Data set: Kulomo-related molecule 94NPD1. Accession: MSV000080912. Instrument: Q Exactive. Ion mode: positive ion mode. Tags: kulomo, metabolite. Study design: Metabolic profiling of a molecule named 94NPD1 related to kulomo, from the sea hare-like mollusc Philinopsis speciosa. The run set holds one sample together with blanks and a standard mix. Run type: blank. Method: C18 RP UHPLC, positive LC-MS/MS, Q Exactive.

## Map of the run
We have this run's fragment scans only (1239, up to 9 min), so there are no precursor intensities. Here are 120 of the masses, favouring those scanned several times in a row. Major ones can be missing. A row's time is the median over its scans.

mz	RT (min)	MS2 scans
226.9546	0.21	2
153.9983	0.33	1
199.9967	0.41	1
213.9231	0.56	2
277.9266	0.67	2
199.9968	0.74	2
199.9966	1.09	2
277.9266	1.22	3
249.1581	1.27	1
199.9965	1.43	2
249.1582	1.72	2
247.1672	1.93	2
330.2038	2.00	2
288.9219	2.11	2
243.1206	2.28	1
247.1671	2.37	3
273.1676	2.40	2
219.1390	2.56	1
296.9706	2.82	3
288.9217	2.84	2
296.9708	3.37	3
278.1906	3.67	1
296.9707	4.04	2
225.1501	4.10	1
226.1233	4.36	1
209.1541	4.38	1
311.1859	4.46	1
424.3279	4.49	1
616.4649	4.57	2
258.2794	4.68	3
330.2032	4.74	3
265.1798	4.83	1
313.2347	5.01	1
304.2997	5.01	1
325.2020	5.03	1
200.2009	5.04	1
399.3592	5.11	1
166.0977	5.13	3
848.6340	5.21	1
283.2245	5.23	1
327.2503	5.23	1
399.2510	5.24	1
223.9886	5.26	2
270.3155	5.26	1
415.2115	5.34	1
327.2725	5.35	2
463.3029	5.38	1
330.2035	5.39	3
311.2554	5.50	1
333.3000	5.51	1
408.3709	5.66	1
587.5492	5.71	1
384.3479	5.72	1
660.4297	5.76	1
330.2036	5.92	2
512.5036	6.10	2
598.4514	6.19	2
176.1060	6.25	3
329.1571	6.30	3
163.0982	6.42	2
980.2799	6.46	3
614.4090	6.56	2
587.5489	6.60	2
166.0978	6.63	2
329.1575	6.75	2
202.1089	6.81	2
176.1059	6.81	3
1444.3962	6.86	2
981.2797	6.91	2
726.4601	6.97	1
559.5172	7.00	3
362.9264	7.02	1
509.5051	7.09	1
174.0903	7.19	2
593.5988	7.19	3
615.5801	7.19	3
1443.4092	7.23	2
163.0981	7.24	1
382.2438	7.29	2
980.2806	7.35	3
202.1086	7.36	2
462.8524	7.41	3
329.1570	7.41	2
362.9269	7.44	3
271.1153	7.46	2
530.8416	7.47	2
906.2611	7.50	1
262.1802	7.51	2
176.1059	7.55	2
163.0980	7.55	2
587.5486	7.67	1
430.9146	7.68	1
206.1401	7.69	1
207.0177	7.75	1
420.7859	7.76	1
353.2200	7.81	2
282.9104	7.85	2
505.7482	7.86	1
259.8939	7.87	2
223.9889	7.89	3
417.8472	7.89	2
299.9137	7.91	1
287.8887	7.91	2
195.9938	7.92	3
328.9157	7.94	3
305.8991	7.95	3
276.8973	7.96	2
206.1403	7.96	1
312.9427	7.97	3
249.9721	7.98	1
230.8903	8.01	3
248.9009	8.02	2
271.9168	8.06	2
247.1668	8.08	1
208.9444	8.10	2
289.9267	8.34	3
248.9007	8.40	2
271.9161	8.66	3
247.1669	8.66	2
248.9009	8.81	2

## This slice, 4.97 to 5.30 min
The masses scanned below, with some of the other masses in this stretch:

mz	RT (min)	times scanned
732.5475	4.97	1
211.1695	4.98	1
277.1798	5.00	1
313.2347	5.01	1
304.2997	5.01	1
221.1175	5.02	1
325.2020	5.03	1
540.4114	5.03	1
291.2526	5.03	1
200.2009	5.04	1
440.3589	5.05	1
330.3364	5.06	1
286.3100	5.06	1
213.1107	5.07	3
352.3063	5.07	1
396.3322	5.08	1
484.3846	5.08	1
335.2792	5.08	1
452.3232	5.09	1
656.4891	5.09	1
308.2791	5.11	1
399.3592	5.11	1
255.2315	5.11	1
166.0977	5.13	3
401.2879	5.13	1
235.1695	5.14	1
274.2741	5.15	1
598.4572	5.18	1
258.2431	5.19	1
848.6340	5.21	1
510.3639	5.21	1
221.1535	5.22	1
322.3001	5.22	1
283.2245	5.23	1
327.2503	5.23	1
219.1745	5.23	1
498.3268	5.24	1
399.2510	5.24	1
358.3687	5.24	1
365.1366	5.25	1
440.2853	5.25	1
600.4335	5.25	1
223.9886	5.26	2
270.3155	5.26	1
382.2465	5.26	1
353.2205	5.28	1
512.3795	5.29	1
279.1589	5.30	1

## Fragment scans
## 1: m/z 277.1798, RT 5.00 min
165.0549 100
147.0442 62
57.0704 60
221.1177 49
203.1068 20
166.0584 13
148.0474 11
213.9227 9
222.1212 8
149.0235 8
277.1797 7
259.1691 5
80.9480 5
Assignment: [M+H]+ of C17H24O3, probably 3,5-Di-tert-butyl-4-hydroxycinnamic acid, (E)-, CC(C)(C)c1cc(C=CC(=O)O)cc(C(C)(C)C)c1O. Class: Cinnamic acids and derivatives.
Fragment ions:
277.1797 = precursor
259.1691 = C17H23O2+
221.1177 = C13H17O3+
203.1068 = C13H15O2+
165.0549 = C9H9O3+
149.0235 = C8H5O3+
147.0442 = C9H7O2+ coumaroyl acylium
57.0704 = C4H9+
Chance of each structure for C17H24O3 [M+H]+:
3,5-Di-tert-butyl-4-hydroxycinnamic acid, (E)-, CC(C)(C)c1cc(C=CC(=O)O)cc(C(C)(C)C)c1O 71%
6,8-ditert-butyl-2-hydroxy-2,3-dihydrochromen-4-one, CC(C)(C)c1cc2c(c(C(C)(C)C)c1)OC(O)CC2=O 4%
something else 25%

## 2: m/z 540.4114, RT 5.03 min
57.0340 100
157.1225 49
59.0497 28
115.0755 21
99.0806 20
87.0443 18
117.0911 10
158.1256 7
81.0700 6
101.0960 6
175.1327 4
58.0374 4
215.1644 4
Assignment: Likely formula C27H54O9 ([M+NH4]+, ion C27H58NO9+). Class: Organooxygen compounds.
Fragment ions:
215.1644 = C12H23O3+
175.1327 = C9H19O3+
157.1225 = C9H17O2+
117.0911 = C6H13O2+
115.0755 = C6H11O2+
101.0960 = C6H13O+
99.0806 = C6H11O+
87.0443 = C4H7O2+
81.0700 = C6H9+
59.0497 = C3H7O+
57.0340 = C3H5O+
Chance of each structure for C27H54O9 [M+NH4]+:
C=CCOCC(C)OCC(C)OCC(C)OCC(C)OCC(C)OCC(C)OCC(C)OCC(C)O (in silico) 19%
C=CCOC(C)COC(C)COC(C)COC(C)COC(C)COC(C)COC(C)COC(C)CO (in silico) 3%
something else 78%

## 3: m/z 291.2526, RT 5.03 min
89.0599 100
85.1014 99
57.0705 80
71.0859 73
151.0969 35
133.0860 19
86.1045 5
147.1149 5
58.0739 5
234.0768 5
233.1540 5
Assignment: Tentatively 2-[2-(2-decoxyethoxy)ethoxy]ethanol, CCCCCCCCCCOCCOCCOCCO or a related isomer (C16H34O4, [M+H]+). Class: Organooxygen compounds.
Fragment ions:
151.0969 = C6H15O4+
85.1014 = C6H13+
71.0859 = C5H11+
57.0705 = C4H9+

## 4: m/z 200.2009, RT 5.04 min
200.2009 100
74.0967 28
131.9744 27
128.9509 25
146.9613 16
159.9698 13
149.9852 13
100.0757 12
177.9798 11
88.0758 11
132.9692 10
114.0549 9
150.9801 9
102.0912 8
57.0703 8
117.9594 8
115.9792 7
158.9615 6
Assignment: Likely formula C12H25NO ([M+H]+, ion C12H26NO+).

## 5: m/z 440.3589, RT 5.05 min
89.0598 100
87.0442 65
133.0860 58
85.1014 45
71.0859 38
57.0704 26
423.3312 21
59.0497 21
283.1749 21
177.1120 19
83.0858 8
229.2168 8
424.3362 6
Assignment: Likely formula C22H46O7 ([M+NH4]+, ion C22H50NO7+). Class: Organooxygen compounds.
Fragment ions:
423.3312 = C22H47O7+
283.1749 = C12H27O7+
229.2168 = C14H29O2+
177.1120 = C8H17O4+
133.0860 = C6H13O3+
89.0598 = C4H9O2+
87.0442 = C4H7O2+
85.1014 = C6H13+
83.0858 = C6H11+
71.0859 = C5H11+
59.0497 = C3H7O+
57.0704 = C4H9+
Chance of each structure for C22H46O7 [M+NH4]+:
CCCCCCCCCCOCCOCCOCCOCCOCCOCCO 44%
CC(C)CCCCCCCOCCOCCOCCOCCOCCOCCO 7%
something else 49%

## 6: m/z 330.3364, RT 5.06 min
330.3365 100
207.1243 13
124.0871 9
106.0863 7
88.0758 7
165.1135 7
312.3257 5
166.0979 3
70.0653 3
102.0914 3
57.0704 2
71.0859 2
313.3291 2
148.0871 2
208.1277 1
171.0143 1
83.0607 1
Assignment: Ion formula C20H44NO2+; adduct and structure open.

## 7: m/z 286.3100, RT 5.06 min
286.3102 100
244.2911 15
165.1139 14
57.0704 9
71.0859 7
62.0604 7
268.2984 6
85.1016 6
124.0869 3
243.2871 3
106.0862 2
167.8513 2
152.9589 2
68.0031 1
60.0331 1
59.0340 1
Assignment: Neutral losses: H2O to 268.2984. No formula scored well. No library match.

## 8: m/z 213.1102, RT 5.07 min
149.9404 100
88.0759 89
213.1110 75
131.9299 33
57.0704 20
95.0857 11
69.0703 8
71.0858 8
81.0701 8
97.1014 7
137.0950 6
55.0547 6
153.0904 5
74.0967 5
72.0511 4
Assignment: Reads as inorganic or metal-containing ion. This scan alone may not settle the call.

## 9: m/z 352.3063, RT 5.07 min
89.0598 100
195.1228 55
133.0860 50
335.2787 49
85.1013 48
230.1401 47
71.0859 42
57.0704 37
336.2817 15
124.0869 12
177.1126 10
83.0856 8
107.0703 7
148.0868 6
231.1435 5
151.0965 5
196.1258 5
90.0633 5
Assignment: Likely formula C18H38O5 ([M+NH4]+, ion C18H42NO5+). Class: Organooxygen compounds.
Fragment ions:
335.2787 = C18H39O5+
195.1228 = C8H19O5+
151.0965 = C6H15O4+
107.0703 = C4H11O3+
85.1013 = C6H13+
83.0856 = C6H11+
71.0859 = C5H11+
57.0704 = C4H9+
Chance of each structure for C18H38O5 [M+NH4]+:
2-[2-[2-(2-decoxyethoxy)ethoxy]ethoxy]ethanol, CCCCCCCCCCOCCOCCOCCOCCO 37%
2-[2-[2-[2-(8-methylnonoxy)ethoxy]ethoxy]ethoxy]ethanol, CC(C)CCCCCCCOCCOCCOCCOCCO 5%
something else 58%

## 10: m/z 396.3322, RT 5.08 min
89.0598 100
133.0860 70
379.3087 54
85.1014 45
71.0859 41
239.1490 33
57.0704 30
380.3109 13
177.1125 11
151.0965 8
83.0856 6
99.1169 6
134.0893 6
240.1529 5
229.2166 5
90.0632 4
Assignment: Tentatively 2-[2-[2-[2-(2-decoxyethoxy)ethoxy]ethoxy]ethoxy]ethanol, CCCCCCCCCCOCCOCCOCCOCCOCCO or a related isomer (C20H42O6, [M+NH4]+). Class: Organooxygen compounds.
Fragment ions:
379.3087 = C20H43O6+
239.1490 = C10H23O6+
177.1125 = C8H17O4+
151.0965 = C6H15O4+
133.0860 = C6H13O3+
99.1169 = C7H15+
89.0598 = C4H9O2+
85.1014 = C6H13+
83.0856 = C6H11+
71.0859 = C5H11+
57.0704 = C4H9+

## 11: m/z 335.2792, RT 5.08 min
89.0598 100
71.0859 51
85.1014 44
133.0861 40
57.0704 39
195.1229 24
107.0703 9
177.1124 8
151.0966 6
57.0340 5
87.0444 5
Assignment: Comes out with scan 9, and the two masses fit one molecule, C18H38O5, as [M+NH4]+ there and [M+H]+ here. Tentatively 2-[2-[2-(2-decoxyethoxy)ethoxy]ethoxy]ethanol, CCCCCCCCCCOCCOCCOCCOCCO or a related isomer (C18H38O5, [M+H]+). Class: Organooxygen compounds.
Fragment ions:
195.1229 = C8H19O5+
151.0966 = C6H15O4+
107.0703 = C4H11O3+
87.0444 = C4H7O2+
85.1014 = C6H13+
71.0859 = C5H11+
57.0704 = C4H9+
57.0340 = C3H5O+

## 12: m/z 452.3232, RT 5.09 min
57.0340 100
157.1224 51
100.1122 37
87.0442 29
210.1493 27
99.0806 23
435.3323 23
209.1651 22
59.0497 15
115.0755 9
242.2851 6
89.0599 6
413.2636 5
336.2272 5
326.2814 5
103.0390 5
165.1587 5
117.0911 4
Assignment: Ranked ion formulas (unconfirmed): C22H46NO8+ 0.27. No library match.

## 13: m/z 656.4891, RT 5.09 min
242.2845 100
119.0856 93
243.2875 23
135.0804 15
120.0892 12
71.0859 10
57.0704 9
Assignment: No formula scored well. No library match.

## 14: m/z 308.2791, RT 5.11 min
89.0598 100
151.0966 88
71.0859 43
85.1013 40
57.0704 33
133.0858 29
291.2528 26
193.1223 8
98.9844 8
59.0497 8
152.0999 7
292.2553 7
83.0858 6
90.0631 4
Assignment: Comes out with scan 3, and together they fit one molecule, C16H34O4, as [M+H]+ there and [M+NH4]+ here. That would make the ion C16H38NO4+.
Fragment ions:
291.2528 = C16H35O4+
151.0966 = C6H15O4+
85.1013 = C6H13+
83.0858 = C6H11+
71.0859 = C5H11+
59.0497 = C3H7O+
57.0704 = C4H9+
Chance of each structure for C16H34O4 [M+NH4]+:
2-[2-(2-decoxyethoxy)ethoxy]ethanol, CCCCCCCCCCOCCOCCOCCO 49%
2-[2-[2-(8-methylnonoxy)ethoxy]ethoxy]ethanol, CC(C)CCCCCCCOCCOCCOCCO 14%
2-[2-[2-(3-methylnonoxy)ethoxy]ethoxy]ethanol, CCCCCCC(C)CCOCCOCCOCCO 6%
2-[2-[2-(7-methylnonoxy)ethoxy]ethoxy]ethanol, CCC(C)CCCCCCOCCOCCOCCO 4%
something else 27%

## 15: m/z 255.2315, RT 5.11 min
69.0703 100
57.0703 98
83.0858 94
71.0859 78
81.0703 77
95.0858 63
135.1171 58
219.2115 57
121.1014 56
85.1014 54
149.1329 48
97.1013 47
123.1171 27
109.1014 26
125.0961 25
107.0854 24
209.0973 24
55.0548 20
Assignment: Ion formula C16H31O2+; adduct and structure open. Class: Fatty Acyls.
Fragment ions:
219.2115 = C16H27+
135.1171 = C10H15+
125.0961 = C8H13O+
123.1171 = C9H15+
121.1014 = C9H13+
109.1014 = C8H13+
107.0854 = C8H11+
97.1013 = C7H13+
95.0858 = C7H11+
85.1014 = C6H13+
83.0858 = C6H11+
81.0703 = C6H9+
71.0859 = C5H11+
69.0703 = C5H9+
57.0703 = C4H9+
55.0548 = C4H7+

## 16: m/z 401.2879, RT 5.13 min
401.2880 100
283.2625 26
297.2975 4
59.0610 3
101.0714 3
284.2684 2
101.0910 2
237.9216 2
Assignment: Appears at about the same time as scan 10, and together they fit one molecule, C20H42O6, as [M+NH4]+ there and [M+Na]+ here. So this ion is probably C20H42NaO6+.
Fragment ions:
401.2880 = precursor
283.2625 = C18H35O2+

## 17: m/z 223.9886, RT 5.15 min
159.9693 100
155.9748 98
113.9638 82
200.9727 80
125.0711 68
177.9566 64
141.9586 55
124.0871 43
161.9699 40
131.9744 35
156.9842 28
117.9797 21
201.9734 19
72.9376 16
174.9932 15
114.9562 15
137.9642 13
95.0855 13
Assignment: Reads as inorganic or metal-containing ion.

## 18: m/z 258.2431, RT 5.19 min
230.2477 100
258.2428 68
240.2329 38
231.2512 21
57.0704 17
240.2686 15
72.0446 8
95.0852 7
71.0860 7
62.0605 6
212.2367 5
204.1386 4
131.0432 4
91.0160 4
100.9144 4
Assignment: Likely formula C15H31NO2 ([M+H]+, ion C15H32NO2+).
Fragment ions:
258.2428 = precursor
240.2329 = C15H30NO+
230.2477 = C14H32NO+
212.2367 = C14H30N+
95.0852 = C7H11+
72.0446 = C3H6NO+
71.0860 = C5H11+
62.0605 = C2H8NO+
57.0704 = C4H9+
Chance of each structure for C15H31NO2 [M+H]+:
CCCCCCCCCCCCN(C=O)CCO (in silico) 20%
something else 80%

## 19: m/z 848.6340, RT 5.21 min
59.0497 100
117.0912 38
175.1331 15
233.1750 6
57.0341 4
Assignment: [M+NH4]+ of C42H86O15, probably CC(O)COC(C)COC(C)COC(C)COC(C)COC(C)COC(C)COC(C)COC(C)COC(C)COC(C)COC(C)COC(C)COC(C)CO. This scan alone may not settle the call.
Fragment ions:
233.1750 = C12H25O4+
175.1331 = C9H19O3+
117.0912 = C6H13O2+
59.0497 = C3H7O+
57.0341 = C3H5O+
Chance of each structure for C42H86O15 [M+NH4]+:
CC(O)COC(C)COC(C)COC(C)COC(C)COC(C)COC(C)COC(C)COC(C)COC(C)COC(C)COC(C)COC(C)COC(C)CO 74%
something else 26%

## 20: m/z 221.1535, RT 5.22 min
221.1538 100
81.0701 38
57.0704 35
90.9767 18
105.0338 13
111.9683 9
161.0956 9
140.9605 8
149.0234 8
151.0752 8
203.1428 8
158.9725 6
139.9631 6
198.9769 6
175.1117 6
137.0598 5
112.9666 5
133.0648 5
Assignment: Likely formula C14H20O2 ([M+H]+, ion C14H21O2+).
Fragment ions:
221.1538 = precursor
203.1428 = C14H19O+
175.1117 = C12H15O+
161.0956 = C11H13O+
151.0752 = C9H11O2+
137.0598 = C8H9O2+
133.0648 = C9H9O+
105.0338 = C7H5O+
81.0701 = C6H9+
57.0704 = C4H9+

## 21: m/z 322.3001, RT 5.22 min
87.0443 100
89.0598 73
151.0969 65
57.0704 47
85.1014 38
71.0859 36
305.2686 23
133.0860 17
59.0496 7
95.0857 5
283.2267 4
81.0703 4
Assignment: No formula scored well. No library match.

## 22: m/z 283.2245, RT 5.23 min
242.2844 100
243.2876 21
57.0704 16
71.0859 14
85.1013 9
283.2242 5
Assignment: No formula scored well. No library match.

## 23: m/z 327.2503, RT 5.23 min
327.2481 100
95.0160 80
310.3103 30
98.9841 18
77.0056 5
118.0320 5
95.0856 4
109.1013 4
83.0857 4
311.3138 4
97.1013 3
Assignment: Ion formula C17H36NaO4+; adduct and structure open. This ion alone may not settle the call.

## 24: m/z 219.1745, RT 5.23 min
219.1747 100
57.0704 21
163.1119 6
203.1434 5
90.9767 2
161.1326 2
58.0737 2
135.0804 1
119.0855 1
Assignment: Likely formula C15H22O ([M+H]+, ion C15H23O+).
Fragment ions:
219.1747 = precursor
203.1434 = C14H19O+
163.1119 = C11H15O+
161.1326 = C12H17+
135.0804 = C9H11O+
119.0855 = C9H11+
57.0704 = C4H9+
Chance of each structure:
3,5-Di-tert-butylbenzaldehyde, CC(C)(C)c1cc(C=O)cc(C(C)(C)C)c1 as [M+H]+ 35%
3,5-Di-tert-butyl-4-hydroxybenzyl alcohol, CC(C)(C)c1cc(CO)cc(C(C)(C)C)c1O as [M+H-H2O]+ 8%
something else 57%

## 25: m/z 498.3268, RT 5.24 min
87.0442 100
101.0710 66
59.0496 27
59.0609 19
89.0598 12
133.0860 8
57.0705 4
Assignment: No formula scored well. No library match.

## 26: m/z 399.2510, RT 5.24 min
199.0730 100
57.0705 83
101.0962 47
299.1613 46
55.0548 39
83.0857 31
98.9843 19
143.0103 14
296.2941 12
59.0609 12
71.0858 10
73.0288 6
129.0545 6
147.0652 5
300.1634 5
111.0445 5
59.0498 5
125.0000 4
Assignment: Tri(butoxyethyl)phosphate, CCCCOCCOP(=O)(OCCOCCCC)OCCOCCCC; C18H39O7P, [M+H]+. No standard was run. Class: Organic phosphoric acids and derivatives.
Fragment ions:
299.1613 = C12H28O6P+
199.0730 = C6H16O5P+
147.0652 = C6H11O4+
143.0103 = C2H8O5P+
129.0545 = C6H9O3+
125.0000 = C2H6O4P+
111.0445 = C6H7O2+
101.0962 = C6H13O+
98.9843 = H4O4P+
83.0857 = C6H11+
73.0288 = C3H5O2+
71.0858 = C5H11+
59.0498 = C3H7O+
57.0705 = C4H9+
55.0548 = C4H7+
Chance of each structure for C18H39O7P [M+H]+:
Tri(butoxyethyl)phosphate, CCCCOCCOP(=O)(OCCOCCCC)OCCOCCCC 95%
something else 5%

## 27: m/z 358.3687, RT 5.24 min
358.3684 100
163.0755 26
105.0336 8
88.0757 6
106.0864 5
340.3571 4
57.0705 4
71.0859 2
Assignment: Ion formula C22H48NO2+; adduct and structure open.

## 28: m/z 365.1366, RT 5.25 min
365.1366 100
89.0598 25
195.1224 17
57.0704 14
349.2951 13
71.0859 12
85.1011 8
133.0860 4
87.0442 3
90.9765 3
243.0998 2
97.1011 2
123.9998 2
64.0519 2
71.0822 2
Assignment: Tentatively Di(propylene glycol) dibenzoate, CC(COCC(C)OC(=O)c1ccccc1)OC(=O)c1ccccc1 or a related isomer (C20H22O5, [M+Na]+).
Fragment ions:
365.1366 = precursor
97.1011 = C7H13+
87.0442 = C4H7O2+
85.1011 = C6H13+
71.0859 = C5H11+
57.0704 = C4H9+
Chance of each structure for C20H22O5 [M+Na]+:
Di(propylene glycol) dibenzoate, CC(COCC(C)OC(=O)c1ccccc1)OC(=O)c1ccccc1 12%
3-(3-benzoyloxypropoxy)propyl benzoate, O=C(OCCCOCCCOC(=O)c1ccccc1)c1ccccc1 5%
something else 83%

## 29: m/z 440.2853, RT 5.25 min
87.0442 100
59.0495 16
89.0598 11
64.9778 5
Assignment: No formula scored well. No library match.

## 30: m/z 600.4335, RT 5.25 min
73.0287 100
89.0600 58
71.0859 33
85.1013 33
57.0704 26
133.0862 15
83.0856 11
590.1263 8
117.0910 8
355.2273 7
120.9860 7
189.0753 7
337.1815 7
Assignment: Likely formula C29H58O11 ([M+NH4]+, ion C29H62NO11+).
Fragment ions:
189.0753 = C8H13O5+
133.0862 = C6H13O3+
117.0910 = C6H13O2+
89.0600 = C4H9O2+
85.1013 = C6H13+
83.0856 = C6H11+
73.0287 = C3H5O2+
71.0859 = C5H11+
57.0704 = C4H9+

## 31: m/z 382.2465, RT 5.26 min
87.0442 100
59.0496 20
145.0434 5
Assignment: No formula scored well. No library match.

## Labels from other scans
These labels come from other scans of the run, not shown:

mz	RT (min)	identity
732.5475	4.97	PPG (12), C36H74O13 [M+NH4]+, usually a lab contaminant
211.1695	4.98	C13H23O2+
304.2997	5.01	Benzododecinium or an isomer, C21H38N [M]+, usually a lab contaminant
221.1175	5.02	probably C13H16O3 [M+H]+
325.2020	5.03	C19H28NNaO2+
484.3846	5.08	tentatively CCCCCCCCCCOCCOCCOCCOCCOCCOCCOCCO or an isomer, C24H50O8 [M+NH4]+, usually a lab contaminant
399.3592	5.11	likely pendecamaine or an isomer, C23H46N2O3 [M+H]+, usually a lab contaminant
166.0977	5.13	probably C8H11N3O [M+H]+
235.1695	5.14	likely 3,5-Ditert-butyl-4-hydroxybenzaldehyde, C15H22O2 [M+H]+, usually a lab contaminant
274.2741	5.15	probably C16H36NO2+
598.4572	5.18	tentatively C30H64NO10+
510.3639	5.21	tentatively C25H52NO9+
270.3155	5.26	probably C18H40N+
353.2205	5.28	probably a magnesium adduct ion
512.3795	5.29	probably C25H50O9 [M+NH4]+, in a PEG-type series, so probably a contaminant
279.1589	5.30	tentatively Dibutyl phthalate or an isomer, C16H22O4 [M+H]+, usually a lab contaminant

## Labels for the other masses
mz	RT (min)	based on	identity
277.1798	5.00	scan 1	likely 3,5-Di-tert-butyl-4-hydroxycinnamic acid, (E)-, C17H24O3 [M+H]+, usually a lab contaminant
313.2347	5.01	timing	probably [M+Na]+ of the molecule that gives 291.2526 (tentatively 2-[2-(2-decoxyethoxy)ethoxy]ethanol or an isomer), usually a lab contaminant
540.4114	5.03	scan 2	probably C27H54O9 [M+NH4]+
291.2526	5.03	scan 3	tentatively 2-[2-(2-decoxyethoxy)ethoxy]ethanol or an isomer, C16H34O4 [M+H]+, usually a lab contaminant
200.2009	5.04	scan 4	probably C12H25NO [M+H]+
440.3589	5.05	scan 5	probably C22H46O7 [M+NH4]+, in a PEG-type series, so probably a contaminant
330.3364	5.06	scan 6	probably C20H44NO2+
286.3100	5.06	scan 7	unlabelled
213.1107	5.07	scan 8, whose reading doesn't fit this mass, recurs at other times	unlabelled (perhaps background, or a peak's tail)
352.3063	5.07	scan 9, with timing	probably [M+NH4]+ of the molecule that gives 335.2792 (C18H38O5), usually a lab contaminant
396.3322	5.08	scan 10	tentatively 2-[2-[2-[2-(2-decoxyethoxy)ethoxy]ethoxy]ethoxy]ethanol or an isomer, C20H42O6 [M+NH4]+, usually a lab contaminant
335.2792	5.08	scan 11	tentatively 2-[2-[2-(2-decoxyethoxy)ethoxy]ethoxy]ethanol or an isomer, C18H38O5 [M+H]+, usually a lab contaminant
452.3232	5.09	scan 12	unlabelled
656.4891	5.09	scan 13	unlabelled
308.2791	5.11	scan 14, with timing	probably [M+NH4]+ of the molecule that gives 291.2526 (tentatively 2-[2-(2-decoxyethoxy)ethoxy]ethanol or an isomer), usually a lab contaminant
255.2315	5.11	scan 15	C16H31O2+
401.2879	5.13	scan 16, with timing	probably [M+Na]+ of the molecule that gives 396.3322 (C20H42O6), usually a lab contaminant
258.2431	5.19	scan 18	probably C15H31NO2 [M+H]+
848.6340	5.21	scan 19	likely CC(O)COC(C)COC(C)COC(C)COC(C)COC(C)COC(C)COC(C)COC(C)COC(C)COC(C)COC(C)COC(C)COC(C)CO, C42H86O15 [M+NH4]+, usually a lab contaminant
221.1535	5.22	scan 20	probably C14H20O2 [M+H]+
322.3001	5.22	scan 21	unlabelled
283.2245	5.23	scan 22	unlabelled
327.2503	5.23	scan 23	probably C17H36NaO4+
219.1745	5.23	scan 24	probably C15H22O [M+H]+
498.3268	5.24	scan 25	unlabelled
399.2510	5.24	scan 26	Tri(butoxyethyl)phosphate, C18H39O7P [M+H]+, usually a lab contaminant
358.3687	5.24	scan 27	probably C22H48NO2+
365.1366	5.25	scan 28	tentatively Di(propylene glycol) dibenzoate or an isomer, C20H22O5 [M+Na]+, usually a lab contaminant
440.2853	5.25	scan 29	unlabelled
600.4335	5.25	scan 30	probably C29H58O11 [M+NH4]+
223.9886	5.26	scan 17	probably an inorganic or metal-containing ion
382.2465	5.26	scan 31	unlabelled

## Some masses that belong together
- At 5.03 min, 3 masses probably come from one molecule, tentatively 2-[2-(2-decoxyethoxy)ethoxy]ethanol or an isomer (C16H34O4), usually a lab contaminant: 291.2526 [M+H]+, 313.2347 [M+Na]+ and 308.2791 [M+NH4]+.
- At 5.08 min, 2 masses probably come from one molecule, tentatively 2-[2-[2-[2-(2-decoxyethoxy)ethoxy]ethoxy]ethoxy]ethanol or an isomer (C20H42O6), usually a lab contaminant: 396.3322 [M+NH4]+ and 401.2879 [M+Na]+.
- At 5.08 min, 2 masses probably come from one molecule, tentatively 2-[2-[2-(2-decoxyethoxy)ethoxy]ethoxy]ethanol or an isomer (C18H38O5), usually a lab contaminant: 335.2792 [M+H]+ and 352.3063 [M+NH4]+.